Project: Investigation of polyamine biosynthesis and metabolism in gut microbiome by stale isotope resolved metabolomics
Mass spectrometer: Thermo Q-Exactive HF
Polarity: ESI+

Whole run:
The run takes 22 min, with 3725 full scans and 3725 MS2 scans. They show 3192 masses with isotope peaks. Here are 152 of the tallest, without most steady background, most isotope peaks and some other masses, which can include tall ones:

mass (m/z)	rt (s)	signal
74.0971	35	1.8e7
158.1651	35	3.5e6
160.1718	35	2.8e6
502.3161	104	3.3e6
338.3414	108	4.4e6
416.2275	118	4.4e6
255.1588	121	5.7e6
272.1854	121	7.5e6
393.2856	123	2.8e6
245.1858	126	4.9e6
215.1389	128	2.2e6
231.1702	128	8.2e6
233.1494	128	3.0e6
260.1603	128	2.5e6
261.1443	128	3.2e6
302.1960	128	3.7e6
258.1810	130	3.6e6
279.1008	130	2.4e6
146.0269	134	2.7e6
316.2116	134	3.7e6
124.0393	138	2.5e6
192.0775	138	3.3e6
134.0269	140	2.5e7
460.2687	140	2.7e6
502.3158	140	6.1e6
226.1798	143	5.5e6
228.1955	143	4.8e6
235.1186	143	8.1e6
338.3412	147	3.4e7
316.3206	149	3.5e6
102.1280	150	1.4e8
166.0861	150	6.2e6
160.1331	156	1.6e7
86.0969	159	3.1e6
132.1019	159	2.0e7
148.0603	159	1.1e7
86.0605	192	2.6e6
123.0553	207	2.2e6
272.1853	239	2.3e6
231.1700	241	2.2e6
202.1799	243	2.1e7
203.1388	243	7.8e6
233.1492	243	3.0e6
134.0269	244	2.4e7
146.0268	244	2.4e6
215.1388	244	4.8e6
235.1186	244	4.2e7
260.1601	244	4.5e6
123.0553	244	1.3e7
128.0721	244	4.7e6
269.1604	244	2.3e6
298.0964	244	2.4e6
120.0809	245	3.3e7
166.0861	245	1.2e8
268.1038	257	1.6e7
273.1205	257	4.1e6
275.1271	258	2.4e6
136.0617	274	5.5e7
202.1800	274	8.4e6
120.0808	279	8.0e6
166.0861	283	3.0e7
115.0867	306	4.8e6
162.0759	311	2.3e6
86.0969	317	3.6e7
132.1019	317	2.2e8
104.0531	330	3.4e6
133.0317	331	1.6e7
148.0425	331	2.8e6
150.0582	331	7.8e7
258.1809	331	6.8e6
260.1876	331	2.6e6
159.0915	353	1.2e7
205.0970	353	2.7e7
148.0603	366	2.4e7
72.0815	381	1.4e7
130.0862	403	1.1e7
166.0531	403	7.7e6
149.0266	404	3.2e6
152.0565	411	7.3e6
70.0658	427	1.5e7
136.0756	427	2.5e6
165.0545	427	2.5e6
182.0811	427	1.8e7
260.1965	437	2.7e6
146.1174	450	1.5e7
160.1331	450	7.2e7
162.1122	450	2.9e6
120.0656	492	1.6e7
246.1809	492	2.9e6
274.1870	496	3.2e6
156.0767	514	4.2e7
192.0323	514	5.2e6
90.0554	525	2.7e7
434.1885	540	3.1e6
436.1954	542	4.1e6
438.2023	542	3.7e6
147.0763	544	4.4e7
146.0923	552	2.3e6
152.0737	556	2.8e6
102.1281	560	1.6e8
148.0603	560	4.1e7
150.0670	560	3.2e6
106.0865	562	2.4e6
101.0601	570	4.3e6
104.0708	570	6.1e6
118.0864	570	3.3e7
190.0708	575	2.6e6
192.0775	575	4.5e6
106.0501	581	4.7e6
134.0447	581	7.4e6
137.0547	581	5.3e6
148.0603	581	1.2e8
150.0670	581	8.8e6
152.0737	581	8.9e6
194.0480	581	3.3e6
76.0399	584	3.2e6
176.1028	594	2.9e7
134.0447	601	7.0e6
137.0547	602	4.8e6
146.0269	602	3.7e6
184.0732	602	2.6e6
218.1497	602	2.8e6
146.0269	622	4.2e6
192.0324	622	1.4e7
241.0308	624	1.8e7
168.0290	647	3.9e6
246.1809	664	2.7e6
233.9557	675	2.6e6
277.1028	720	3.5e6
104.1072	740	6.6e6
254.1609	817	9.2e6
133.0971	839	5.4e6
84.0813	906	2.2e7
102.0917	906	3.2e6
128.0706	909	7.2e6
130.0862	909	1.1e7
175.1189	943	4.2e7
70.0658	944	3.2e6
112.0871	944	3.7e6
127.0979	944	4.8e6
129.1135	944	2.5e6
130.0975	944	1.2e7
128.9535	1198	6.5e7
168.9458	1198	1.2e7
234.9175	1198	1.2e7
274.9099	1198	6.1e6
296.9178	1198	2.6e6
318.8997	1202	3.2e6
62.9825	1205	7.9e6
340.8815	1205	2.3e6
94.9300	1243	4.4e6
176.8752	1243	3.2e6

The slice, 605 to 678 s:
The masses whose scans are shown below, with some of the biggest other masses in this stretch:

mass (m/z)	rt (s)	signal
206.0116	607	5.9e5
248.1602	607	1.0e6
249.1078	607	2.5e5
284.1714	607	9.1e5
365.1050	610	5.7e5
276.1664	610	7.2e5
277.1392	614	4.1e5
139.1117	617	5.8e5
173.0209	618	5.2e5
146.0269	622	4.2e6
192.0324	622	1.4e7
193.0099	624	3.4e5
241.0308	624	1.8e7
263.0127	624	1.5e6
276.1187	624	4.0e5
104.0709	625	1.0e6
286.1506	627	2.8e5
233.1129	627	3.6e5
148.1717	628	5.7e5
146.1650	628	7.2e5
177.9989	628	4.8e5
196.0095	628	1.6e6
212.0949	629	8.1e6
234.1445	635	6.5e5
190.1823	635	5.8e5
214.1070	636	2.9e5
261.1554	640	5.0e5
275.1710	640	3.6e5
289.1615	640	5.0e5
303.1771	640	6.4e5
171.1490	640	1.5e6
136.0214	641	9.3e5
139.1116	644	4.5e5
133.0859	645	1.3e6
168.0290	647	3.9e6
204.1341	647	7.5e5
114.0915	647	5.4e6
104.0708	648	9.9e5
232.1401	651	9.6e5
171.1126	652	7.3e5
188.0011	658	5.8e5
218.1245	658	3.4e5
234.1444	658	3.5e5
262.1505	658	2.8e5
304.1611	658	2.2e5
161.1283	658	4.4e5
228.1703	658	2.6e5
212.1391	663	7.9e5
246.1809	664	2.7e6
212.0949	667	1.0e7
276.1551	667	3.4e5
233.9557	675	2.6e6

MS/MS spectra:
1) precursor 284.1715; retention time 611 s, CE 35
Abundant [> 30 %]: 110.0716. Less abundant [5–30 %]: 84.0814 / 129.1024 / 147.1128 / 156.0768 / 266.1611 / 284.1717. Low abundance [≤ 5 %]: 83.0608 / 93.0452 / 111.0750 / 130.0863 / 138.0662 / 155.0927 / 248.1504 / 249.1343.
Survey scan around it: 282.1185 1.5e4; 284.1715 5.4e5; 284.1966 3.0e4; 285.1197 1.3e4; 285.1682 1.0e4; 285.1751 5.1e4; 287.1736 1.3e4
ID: Tentatively Histidinyl-Lysine, NCCCCC(NC(=O)C(N)Cc1c[nH]cn1)C(=O)O or a related isomer (C12H21N5O3, [M+H]+). Estimated probability 0.54. Class: Carboxylic acids and derivatives.
Peak assignments: 84.0814 C5H10N+; 110.0716 C5H8N3+ loss of C7H14N2O3; 129.1024 C6H13N2O+ loss of C6H9N3O2; 130.0863 C6H12NO2+ loss of C6H10N4O; 147.1128 C6H15N2O2+ loss of C6H7N3O; 156.0768 C6H10N3O2+ loss of C6H12N2O; 266.1611 C12H20N5O2+ loss of H2O; 284.1717 precursor

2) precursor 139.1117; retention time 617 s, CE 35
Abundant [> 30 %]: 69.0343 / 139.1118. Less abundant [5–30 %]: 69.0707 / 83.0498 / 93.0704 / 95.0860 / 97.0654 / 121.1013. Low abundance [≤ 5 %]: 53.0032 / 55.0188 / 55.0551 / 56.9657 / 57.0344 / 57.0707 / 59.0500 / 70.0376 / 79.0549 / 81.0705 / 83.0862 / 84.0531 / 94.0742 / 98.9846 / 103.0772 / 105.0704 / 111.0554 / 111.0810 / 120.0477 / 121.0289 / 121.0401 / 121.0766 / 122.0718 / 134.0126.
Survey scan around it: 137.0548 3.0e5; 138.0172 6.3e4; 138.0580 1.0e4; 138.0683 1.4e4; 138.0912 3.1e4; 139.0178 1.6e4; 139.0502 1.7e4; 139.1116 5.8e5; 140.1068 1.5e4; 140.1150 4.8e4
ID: Tentatively Isophorone, CC1=CC(=O)CC(C)(C)C1 (C9H14O, [M+H]+). Estimated probability 0.50. Class: Organooxygen compounds.
Possible structures for C9H14O [M+H]+ (probability): Isophorone, CC1=CC(=O)CC(C)(C)C1, p=0.50; 4-ethyl-3,4-dimethylcyclopent-2-en-1-one, CCC1(C)CC(=O)C=C1C, p=0.08; 2-ethylidene-4,4-dimethylcyclopentan-1-one, CC=C1CC(C)(C)CC1=O, p=0.05; 5-ethyl-3-methylcyclohex-2-en-1-one, CCC1CC(=O)C=C(C)C1, p=0.04; 3,6-dimethylcyclohept-2-en-1-one, CC1=CC(=O)CC(C)CC1, p=0.04; none of these, p=0.29
Peak assignments: 55.0188 C3H3O+ loss of C6H12; 55.0551 C4H7+ loss of C5H8O; 69.0343 C4H5O+ loss of C5H10; 69.0707 C5H9+ loss of C4H6O; 79.0549 C6H7+ loss of C3H8O; 81.0705 C6H9+ loss of C3H6O; 83.0498 C5H7O+ loss of C4H8; 93.0704 C7H9+ loss of C2H6O; 95.0860 C7H11+ loss of C2H4O; 97.0654 C6H9O+ loss of C3H6; 121.1013 C9H13+ loss of H2O; 139.1118 precursor

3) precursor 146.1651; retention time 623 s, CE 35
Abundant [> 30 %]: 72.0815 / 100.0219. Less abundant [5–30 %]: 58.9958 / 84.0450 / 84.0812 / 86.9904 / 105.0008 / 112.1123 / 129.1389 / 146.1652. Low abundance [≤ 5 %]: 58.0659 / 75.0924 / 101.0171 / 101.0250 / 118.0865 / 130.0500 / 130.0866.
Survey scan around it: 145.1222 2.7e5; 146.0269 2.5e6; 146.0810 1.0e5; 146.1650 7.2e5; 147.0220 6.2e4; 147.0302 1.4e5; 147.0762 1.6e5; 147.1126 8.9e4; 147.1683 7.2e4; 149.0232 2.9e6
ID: Ion formula C7H20N3+; adduct and structure open. Some main peaks are unassigned, so the spectrum may be mixed. The spectrum may be mixed.

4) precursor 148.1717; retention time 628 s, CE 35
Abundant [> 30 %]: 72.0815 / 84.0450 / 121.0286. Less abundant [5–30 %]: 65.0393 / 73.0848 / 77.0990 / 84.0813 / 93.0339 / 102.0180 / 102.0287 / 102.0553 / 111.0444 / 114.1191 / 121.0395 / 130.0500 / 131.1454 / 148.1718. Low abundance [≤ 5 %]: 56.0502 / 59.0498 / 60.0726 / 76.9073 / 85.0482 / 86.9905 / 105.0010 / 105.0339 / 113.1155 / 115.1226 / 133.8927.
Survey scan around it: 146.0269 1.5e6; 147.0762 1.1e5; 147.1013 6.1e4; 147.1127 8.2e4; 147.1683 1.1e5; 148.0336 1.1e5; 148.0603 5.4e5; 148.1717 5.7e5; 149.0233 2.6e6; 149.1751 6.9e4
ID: Ion formula C7H20N3+; adduct and structure open. The selected precursor is its M+2 isotope peak. The spectrum may be mixed.

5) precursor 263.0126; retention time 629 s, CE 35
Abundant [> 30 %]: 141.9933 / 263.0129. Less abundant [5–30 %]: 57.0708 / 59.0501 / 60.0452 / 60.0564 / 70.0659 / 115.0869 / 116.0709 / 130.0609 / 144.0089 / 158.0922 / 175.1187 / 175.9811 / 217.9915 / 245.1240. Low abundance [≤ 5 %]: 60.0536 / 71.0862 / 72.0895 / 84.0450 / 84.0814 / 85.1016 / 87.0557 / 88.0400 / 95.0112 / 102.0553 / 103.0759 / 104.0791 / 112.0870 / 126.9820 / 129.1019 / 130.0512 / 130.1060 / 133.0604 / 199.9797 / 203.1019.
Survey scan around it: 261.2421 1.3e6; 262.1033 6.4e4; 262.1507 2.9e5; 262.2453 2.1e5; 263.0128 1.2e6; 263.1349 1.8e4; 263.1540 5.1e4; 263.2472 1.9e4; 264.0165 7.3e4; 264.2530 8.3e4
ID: Likely Cystine, NC(CSSCC(N)C(=O)O)C(=O)O (C6H12N2O4S2, [M+Na]+). Estimated probability 0.85. Class: Carboxylic acids and derivatives. This ion alone may not settle the call.
Peak assignments: 57.0708 C4H9+; 59.0501 C3H7O+; 60.0452 C2H6NO+; 70.0659 C4H8N+ loss of C2H4NNaO4S2; 71.0862 C5H11+ loss of CHN2NaO4S2; 84.0814 C5H10N+ loss of CH2NNaO4S2; 103.0759 C5H11O2+ loss of CHN2NaO2S2; 115.0869 C5H11N2O+ loss of CHNaO3S2; 116.0709 C5H10NO2+ loss of CH2NNaO2S2; 141.9933 C3H5NNaO2S+ loss of C3H7NO2S; 144.0089 C3H7NNaO2S+ loss of C3H5NO2S; 175.9811 C3H7NNaO2S2+ loss of C3H5NO2; 217.9915 C5H9NNaO3S2+ loss of CH3NO; 263.0129 precursor

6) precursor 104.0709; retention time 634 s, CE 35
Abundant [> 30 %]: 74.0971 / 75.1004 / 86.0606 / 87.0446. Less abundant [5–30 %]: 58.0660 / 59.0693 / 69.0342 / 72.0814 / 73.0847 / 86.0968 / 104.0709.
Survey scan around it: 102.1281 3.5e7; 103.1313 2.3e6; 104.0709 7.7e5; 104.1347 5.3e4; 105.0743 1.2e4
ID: Ion C4H10NO2+, likely [M+H]+ of C4H9NO2; structure open. Estimated probability 0.99.
Possible structures for C4H9NO2 [M+H]+ (probability): 3-aminoisobutanoic acid, CC(CN)C(=O)O, p=0.32; gamma-Aminobutyric acid, NCCCC(=O)O, p=0.08; none of these, p=0.60
Peak assignments: 58.0660 C3H8N+ loss of CH2O2; 69.0342 C4H5O+ loss of H2O + NH3; 86.0606 C4H8NO+ loss of H2O; 87.0446 C4H7O2+ loss of NH3; 104.0709 precursor

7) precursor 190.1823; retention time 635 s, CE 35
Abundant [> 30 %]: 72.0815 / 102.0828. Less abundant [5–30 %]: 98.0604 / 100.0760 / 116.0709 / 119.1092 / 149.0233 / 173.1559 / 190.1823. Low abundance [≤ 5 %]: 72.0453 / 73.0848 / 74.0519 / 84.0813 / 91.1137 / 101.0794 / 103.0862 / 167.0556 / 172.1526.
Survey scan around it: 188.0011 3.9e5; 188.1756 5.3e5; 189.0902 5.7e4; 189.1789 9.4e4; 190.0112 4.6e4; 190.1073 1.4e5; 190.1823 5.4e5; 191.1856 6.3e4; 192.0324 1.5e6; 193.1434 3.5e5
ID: Mass differences fit NH3 to 173.1559.

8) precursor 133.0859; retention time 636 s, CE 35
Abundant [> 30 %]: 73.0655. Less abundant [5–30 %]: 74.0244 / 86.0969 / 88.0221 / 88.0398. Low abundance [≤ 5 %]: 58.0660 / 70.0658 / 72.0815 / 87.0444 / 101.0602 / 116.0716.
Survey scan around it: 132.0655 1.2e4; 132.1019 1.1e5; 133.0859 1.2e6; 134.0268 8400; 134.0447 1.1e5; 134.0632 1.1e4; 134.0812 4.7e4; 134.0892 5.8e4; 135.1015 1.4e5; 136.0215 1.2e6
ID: Ion C6H13O3+, likely [M+H]+ of C6H12O3; structure open. Estimated probability 0.97.
Possible structures for C6H12O3 [M+H]+ (probability): Propylene glycol methyl ether acetate, COCC(C)OC(C)=O, p=0.33; methyl 2-methoxybutanoate, CCC(OC)C(=O)OC, p=0.03; none of these, p=0.64
Peak assignments: 73.0655 C4H9O+ loss of C2H4O2

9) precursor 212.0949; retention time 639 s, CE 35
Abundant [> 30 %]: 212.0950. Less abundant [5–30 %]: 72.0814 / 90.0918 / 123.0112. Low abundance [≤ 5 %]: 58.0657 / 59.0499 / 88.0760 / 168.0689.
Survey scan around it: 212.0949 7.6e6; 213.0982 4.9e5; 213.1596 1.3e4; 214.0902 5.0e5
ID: Ion formula C7H18NO4S+; adduct and structure open. Estimated probability 1.00. Class: Organic sulfonic acids and derivatives.
Peak assignments: 58.0657 C3H8N+ loss of C4H10O4S; 59.0499 C3H7O+ loss of C4H11NO3S; 72.0814 C4H10N+ loss of C3H8O4S; 88.0760 C4H10NO+ loss of C3H8O3S; 90.0918 C4H12NO+ loss of C3H6O3S; 123.0112 C3H7O3S+ loss of C4H11NO; 168.0689 C5H14NO3S+ loss of C2H4O; 212.0950 precursor

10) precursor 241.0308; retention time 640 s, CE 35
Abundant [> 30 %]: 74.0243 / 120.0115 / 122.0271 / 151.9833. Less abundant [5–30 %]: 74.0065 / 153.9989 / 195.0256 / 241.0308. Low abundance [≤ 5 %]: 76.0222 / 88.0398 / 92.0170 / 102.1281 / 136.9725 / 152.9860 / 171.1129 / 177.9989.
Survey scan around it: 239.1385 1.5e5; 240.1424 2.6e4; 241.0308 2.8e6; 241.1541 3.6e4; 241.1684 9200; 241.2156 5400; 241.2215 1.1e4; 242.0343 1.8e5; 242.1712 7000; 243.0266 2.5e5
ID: Comes out with scan 5, and together they fit one molecule, C6H12N2O4S2, as [M+Na]+ there and [M+H]+ here. [M+H]+, C6H12N2O4S2, NC(CSSCC(N)C(=O)O)C(=O)O, Cystine [level 2]. Class: Carboxylic acids and derivatives.
Peak assignments: 74.0065 C2H4NS+ loss of C4H9NO4S; 74.0243 C2H4NO2+ loss of C4H9NO2S2; 76.0222 C2H6NS+ loss of C4H7NO4S; 88.0398 C3H6NO2+ loss of C3H7NO2S2; 92.0170 C2H6NOS+ loss of C4H7NO3S; 120.0115 C3H6NO2S+ loss of C3H7NO2S; 122.0271 C3H8NO2S+ loss of C3H5NO2S; 136.9725 C3H5O2S2+ loss of C3H8N2O2; 151.9833 C3H6NO2S2+ loss of C3H7NO2; 153.9989 C3H8NO2S2+ loss of C3H5NO2; 177.9989 C5H8NO2S2+ loss of CH5NO2; 195.0256 C5H11N2O2S2+ loss of CH2O2; 241.0308 precursor

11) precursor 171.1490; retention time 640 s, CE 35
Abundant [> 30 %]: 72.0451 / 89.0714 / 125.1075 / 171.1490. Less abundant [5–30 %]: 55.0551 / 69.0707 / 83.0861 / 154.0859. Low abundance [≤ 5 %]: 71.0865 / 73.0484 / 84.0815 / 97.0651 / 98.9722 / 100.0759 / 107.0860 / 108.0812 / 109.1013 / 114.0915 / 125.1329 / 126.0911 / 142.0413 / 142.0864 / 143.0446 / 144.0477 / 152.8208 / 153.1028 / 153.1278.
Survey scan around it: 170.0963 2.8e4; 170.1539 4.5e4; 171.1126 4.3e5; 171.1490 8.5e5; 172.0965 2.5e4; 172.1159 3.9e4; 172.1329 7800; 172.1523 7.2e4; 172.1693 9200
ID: Ion C9H19N2O+, likely [M+H]+ of C9H18N2O; structure open. Estimated probability 0.96.
Possible structures for C9H18N2O [M+H]+ (probability): 3-Cyclohexyl-1,1-dimethylurea, CN(C)C(=O)NC1CCCCC1, p=0.33; none of these, p=0.67
Peak assignments: 55.0551 C4H7+ loss of C5H12N2O; 69.0707 C5H9+ loss of C4H10N2O; 72.0451 C3H6NO+ loss of C6H13N; 83.0861 C6H11+ loss of C3H8N2O; 89.0714 C3H9N2O+ loss of C6H10; 114.0915 C6H12NO+ loss of C3H7N; 125.1075 C7H13N2+ loss of C2H6O; 126.0911 C7H12NO+ loss of C2H7N; 171.1490 precursor

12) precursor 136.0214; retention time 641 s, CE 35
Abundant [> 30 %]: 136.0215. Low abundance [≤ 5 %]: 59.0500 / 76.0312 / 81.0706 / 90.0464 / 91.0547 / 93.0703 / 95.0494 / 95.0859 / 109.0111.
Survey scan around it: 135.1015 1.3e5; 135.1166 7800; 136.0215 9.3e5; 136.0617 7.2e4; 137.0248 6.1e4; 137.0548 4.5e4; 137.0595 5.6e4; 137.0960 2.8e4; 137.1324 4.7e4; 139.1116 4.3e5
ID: Ion formula probably C7H6NS+. This spectrum alone may not be enough to confirm it.

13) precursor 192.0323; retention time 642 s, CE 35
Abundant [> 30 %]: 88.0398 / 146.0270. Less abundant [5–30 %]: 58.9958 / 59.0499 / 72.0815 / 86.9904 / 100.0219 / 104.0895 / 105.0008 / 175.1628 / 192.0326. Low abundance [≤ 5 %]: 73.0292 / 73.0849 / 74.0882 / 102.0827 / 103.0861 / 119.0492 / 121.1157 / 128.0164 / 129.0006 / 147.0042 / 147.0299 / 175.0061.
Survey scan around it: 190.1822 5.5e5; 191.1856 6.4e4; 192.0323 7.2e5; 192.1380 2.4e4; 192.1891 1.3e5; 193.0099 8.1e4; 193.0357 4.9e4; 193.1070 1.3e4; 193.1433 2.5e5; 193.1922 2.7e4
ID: Ion C6H10NO4S+, likely [M+H]+ of C6H9NO4S; structure open. Estimated probability 0.96. Class: Carboxylic acids and derivatives.
Possible structures for C6H9NO4S [M+H]+ (probability): 2-methyl-1,3-thiazolidine-2,4-dicarboxylic acid, CC1(C(=O)O)NC(C(=O)O)CS1, p=0.50; 2-(carboxymethyl)-1,3-thiazolidine-4-carboxylic acid, O=C(O)CC1NC(C(=O)O)CS1, p=0.08; 2-methyl-1,3-thiazolidine-2,5-dicarboxylic acid, CC1(C(=O)O)NCC(C(=O)O)S1, p=0.05; thiomorpholine-3,5-dicarboxylic acid, O=C(O)C1CSCC(C(=O)O)N1, p=0.04; none of these, p=0.33
Peak assignments: 58.9958 C2H3S+ loss of C4H7NO4; 59.0499 C3H7O+ loss of C3H3NO3S; 72.0815 C4H10N+ loss of C2O4S; 86.9904 C3H3OS+ loss of C3H7NO3; 88.0398 C3H6NO2+ loss of C3H4O2S; 100.0219 C4H6NS+ loss of C2H4O4; 105.0008 C3H5O2S+ loss of C3H5NO2; 146.0270 C5H8NO2S+ loss of CH2O2; 192.0326 precursor

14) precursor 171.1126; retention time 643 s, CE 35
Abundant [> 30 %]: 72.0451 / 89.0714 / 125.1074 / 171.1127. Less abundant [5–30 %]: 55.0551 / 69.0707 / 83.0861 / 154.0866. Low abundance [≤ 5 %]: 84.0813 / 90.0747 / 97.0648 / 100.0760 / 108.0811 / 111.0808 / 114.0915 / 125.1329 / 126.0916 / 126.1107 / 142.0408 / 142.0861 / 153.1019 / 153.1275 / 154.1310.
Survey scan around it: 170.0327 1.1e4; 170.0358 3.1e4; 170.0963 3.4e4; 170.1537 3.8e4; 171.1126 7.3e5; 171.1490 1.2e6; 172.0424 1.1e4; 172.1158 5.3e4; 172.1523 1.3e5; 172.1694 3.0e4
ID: Ion formula C8H15N2O2+; adduct and structure open. Estimated probability 0.99.
Peak assignments: 55.0551 C4H7+ loss of C4H8N2O2; 69.0707 C5H9+ loss of C3H6N2O2; 72.0451 C3H6NO+ loss of C5H9NO; 83.0861 C6H11+ loss of C2H4N2O2; 89.0714 C3H9N2O+ loss of C5H6O; 108.0811 C7H10N+ loss of CH5NO2; 114.0915 C6H12NO+ loss of C2H3NO; 125.1074 C7H13N2+ loss of CH2O2; 126.0916 C7H12NO+ loss of CH3NO; 154.0866 C8H12NO2+ loss of NH3; 171.1127 precursor

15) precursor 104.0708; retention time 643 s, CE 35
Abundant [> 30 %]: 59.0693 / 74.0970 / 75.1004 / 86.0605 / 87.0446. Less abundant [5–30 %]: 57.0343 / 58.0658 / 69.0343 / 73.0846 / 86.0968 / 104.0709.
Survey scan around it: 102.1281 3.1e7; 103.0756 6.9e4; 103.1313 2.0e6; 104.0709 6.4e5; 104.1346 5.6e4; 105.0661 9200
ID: Ion C4H10NO2+, likely [M+H]+ of C4H9NO2; structure open. Estimated probability 0.99.
Possible structures for C4H9NO2 [M+H]+ (probability): 3-aminoisobutanoic acid, CC(CN)C(=O)O, p=0.32; gamma-Aminobutyric acid, NCCCC(=O)O, p=0.08; none of these, p=0.60
Peak assignments: 57.0343 C3H5O+ loss of CH5NO; 58.0658 C3H8N+ loss of CH2O2; 69.0343 C4H5O+ loss of H2O + NH3; 86.0605 C4H8NO+ loss of H2O; 87.0446 C4H7O2+ loss of NH3; 104.0709 precursor

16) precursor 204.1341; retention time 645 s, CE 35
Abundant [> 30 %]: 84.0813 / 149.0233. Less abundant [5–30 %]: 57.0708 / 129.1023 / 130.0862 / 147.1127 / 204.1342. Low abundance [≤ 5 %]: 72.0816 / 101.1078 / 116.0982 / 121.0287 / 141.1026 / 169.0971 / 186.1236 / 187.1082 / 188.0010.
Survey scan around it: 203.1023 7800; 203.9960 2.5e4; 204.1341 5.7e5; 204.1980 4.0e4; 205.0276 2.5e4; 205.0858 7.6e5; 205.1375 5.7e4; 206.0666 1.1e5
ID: Ion C8H18N3O3+, likely [M+H]+ of C8H17N3O3; structure open. Some main peaks are unassigned, so the spectrum may be mixed.

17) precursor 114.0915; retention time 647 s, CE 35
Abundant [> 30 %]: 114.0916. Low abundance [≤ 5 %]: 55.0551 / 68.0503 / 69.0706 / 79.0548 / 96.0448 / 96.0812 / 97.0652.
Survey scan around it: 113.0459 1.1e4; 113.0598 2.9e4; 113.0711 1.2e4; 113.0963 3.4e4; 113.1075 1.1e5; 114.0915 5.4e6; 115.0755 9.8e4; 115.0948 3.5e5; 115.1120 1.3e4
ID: [M+H]+ of C6H11NO; probably Caprolactam, OC1=NCCCCC1 or a near isomer. Estimated probability 0.74.
Possible structures for C6H11NO [M+H]+ (probability): Caprolactam, OC1=NCCCCC1, p=0.36; Cyclohexanone oxime, ON=C1CCCCC1, p=0.07; none of these, p=0.57
Peak assignments: 55.0551 C4H7+ loss of C2H5NO; 68.0503 C4H6N+ loss of C2H6O; 69.0706 C5H9+ loss of CH3NO; 79.0548 C6H7+ loss of H2O + NH3; 96.0812 C6H10N+ loss of H2O; 97.0652 C6H9O+ loss of NH3; 114.0916 precursor

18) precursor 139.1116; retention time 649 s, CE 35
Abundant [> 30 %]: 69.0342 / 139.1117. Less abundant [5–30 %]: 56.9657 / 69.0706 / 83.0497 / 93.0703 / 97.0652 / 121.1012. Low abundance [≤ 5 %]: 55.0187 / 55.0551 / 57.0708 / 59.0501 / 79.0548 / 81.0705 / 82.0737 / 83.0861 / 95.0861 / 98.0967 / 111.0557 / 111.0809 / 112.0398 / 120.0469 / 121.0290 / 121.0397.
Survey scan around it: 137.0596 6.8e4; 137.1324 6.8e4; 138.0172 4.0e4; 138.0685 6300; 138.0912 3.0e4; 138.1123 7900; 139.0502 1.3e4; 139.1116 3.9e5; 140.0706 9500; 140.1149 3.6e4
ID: Tentatively Isophorone, CC1=CC(=O)CC(C)(C)C1 (C9H14O, [M+H]+). Estimated probability 0.51. Class: Organooxygen compounds.
Possible structures for C9H14O [M+H]+ (probability): Isophorone, CC1=CC(=O)CC(C)(C)C1, p=0.51; 4-ethyl-3,4-dimethylcyclopent-2-en-1-one, CCC1(C)CC(=O)C=C1C, p=0.08; 2-ethylidene-4,4-dimethylcyclopentan-1-one, CC=C1CC(C)(C)CC1=O, p=0.05; 5-ethyl-3-methylcyclohex-2-en-1-one, CCC1CC(=O)C=C(C)C1, p=0.04; 3,6-dimethylcyclohept-2-en-1-one, CC1=CC(=O)CC(C)CC1, p=0.04; none of these, p=0.28
Peak assignments: 55.0187 C3H3O+ loss of C6H12; 55.0551 C4H7+ loss of C5H8O; 57.0708 C4H9+ loss of C5H6O; 69.0342 C4H5O+ loss of C5H10; 69.0706 C5H9+ loss of C4H6O; 79.0548 C6H7+ loss of C3H8O; 81.0705 C6H9+ loss of C3H6O; 83.0497 C5H7O+ loss of C4H8; 83.0861 C6H11+ loss of C3H4O; 93.0703 C7H9+ loss of C2H6O; 95.0861 C7H11+ loss of C2H4O; 97.0652 C6H9O+ loss of C3H6; 121.1012 C9H13+ loss of H2O; 139.1117 precursor

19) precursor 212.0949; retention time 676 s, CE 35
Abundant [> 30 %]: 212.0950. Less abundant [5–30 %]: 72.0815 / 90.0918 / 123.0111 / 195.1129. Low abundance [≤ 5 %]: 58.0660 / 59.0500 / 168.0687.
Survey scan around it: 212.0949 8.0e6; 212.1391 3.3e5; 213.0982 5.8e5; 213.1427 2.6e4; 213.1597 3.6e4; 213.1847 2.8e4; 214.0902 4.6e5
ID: Ion formula C7H18NO4S+; adduct and structure open. Estimated probability 1.00. Class: Organic sulfonic acids and derivatives.
Peak assignments: 58.0660 C3H8N+ loss of C4H10O4S; 59.0500 C3H7O+ loss of C4H11NO3S; 72.0815 C4H10N+ loss of C3H8O4S; 90.0918 C4H12NO+ loss of C3H6O3S; 123.0111 C3H7O3S+ loss of C4H11NO; 168.0687 C5H14NO3S+ loss of C2H4O; 212.0950 precursor

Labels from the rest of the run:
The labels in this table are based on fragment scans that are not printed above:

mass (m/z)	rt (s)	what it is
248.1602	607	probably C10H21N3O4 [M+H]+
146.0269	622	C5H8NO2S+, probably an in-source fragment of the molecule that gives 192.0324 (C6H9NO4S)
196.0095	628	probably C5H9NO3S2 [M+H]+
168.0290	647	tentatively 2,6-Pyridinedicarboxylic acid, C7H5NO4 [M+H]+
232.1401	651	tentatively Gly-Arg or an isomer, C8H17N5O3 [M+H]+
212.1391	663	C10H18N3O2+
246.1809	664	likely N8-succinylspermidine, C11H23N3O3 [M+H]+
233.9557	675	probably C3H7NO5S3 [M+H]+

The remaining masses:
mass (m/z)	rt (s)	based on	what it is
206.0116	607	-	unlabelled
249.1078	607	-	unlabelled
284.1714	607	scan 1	tentatively Histidinyl-Lysine or an isomer, C12H21N5O3 [M+H]+
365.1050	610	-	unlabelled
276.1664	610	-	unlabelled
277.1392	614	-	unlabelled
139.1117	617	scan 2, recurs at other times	tentatively Isophorone, C9H14O [M+H]+ (perhaps background, or a peak's tail)
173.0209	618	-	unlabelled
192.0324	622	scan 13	probably C6H9NO4S [M+H]+
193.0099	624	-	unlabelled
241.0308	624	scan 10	putatively Cystine, C6H12N2O4S2 [M+H]+
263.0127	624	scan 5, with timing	probably [M+Na]+ of the molecule that gives 241.0308 (putatively Cystine)
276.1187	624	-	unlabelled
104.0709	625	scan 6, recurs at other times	probably C4H9NO2 [M+H]+ (perhaps background, or a peak's tail)
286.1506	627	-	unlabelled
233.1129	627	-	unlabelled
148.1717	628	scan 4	perhaps an isotope peak of C7H20N3+
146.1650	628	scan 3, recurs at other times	probably C7H20N3+ (the spectrum may be mixed) (perhaps background, or a peak's tail)
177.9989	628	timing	probably [M+H-H2O]+ of the molecule that gives 196.0095 (C5H9NO3S2)
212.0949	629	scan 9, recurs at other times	C7H18NO4S+ (perhaps background, or a peak's tail)
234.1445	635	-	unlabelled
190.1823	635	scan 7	unlabelled
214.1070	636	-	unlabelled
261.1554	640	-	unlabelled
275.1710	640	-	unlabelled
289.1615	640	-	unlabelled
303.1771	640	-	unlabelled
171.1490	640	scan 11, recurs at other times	probably C9H18N2O [M+H]+ (perhaps background, or a peak's tail)
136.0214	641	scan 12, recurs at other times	tentatively C7H6NS+ (perhaps background, or a peak's tail)
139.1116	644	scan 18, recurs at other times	tentatively Isophorone, C9H14O [M+H]+ (perhaps background, or a peak's tail)
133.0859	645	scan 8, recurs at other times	probably C6H12O3 [M+H]+ (perhaps background, or a peak's tail)
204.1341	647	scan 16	probably C8H17N3O3 [M+H]+ (the spectrum may be mixed)
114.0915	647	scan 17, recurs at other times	likely Caprolactam or an isomer, C6H11NO [M+H]+, usually a lab contaminant (perhaps background, or a peak's tail)
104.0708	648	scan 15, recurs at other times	probably C4H9NO2 [M+H]+ (perhaps background, or a peak's tail)
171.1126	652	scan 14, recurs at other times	C8H15N2O2+ (perhaps background, or a peak's tail)
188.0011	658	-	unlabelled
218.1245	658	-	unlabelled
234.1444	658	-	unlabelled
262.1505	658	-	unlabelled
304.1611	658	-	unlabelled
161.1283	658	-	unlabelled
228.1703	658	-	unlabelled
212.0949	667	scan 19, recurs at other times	C7H18NO4S+ (perhaps background, or a peak's tail)
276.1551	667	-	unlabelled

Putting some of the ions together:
- At 622 s, 2 masses probably come from one molecule, C6H9NO4S: 192.0324 [M+H]+ and 146.0269 fragment.
- At 624 s, 2 masses probably come from one molecule, putatively Cystine (C6H12N2O4S2): 241.0308 [M+H]+ and 263.0127 [M+Na]+.
- At 628 s, 2 masses probably come from one molecule, C5H9NO3S2: 196.0095 [M+H]+ and 177.9989 [M+H-H2O]+.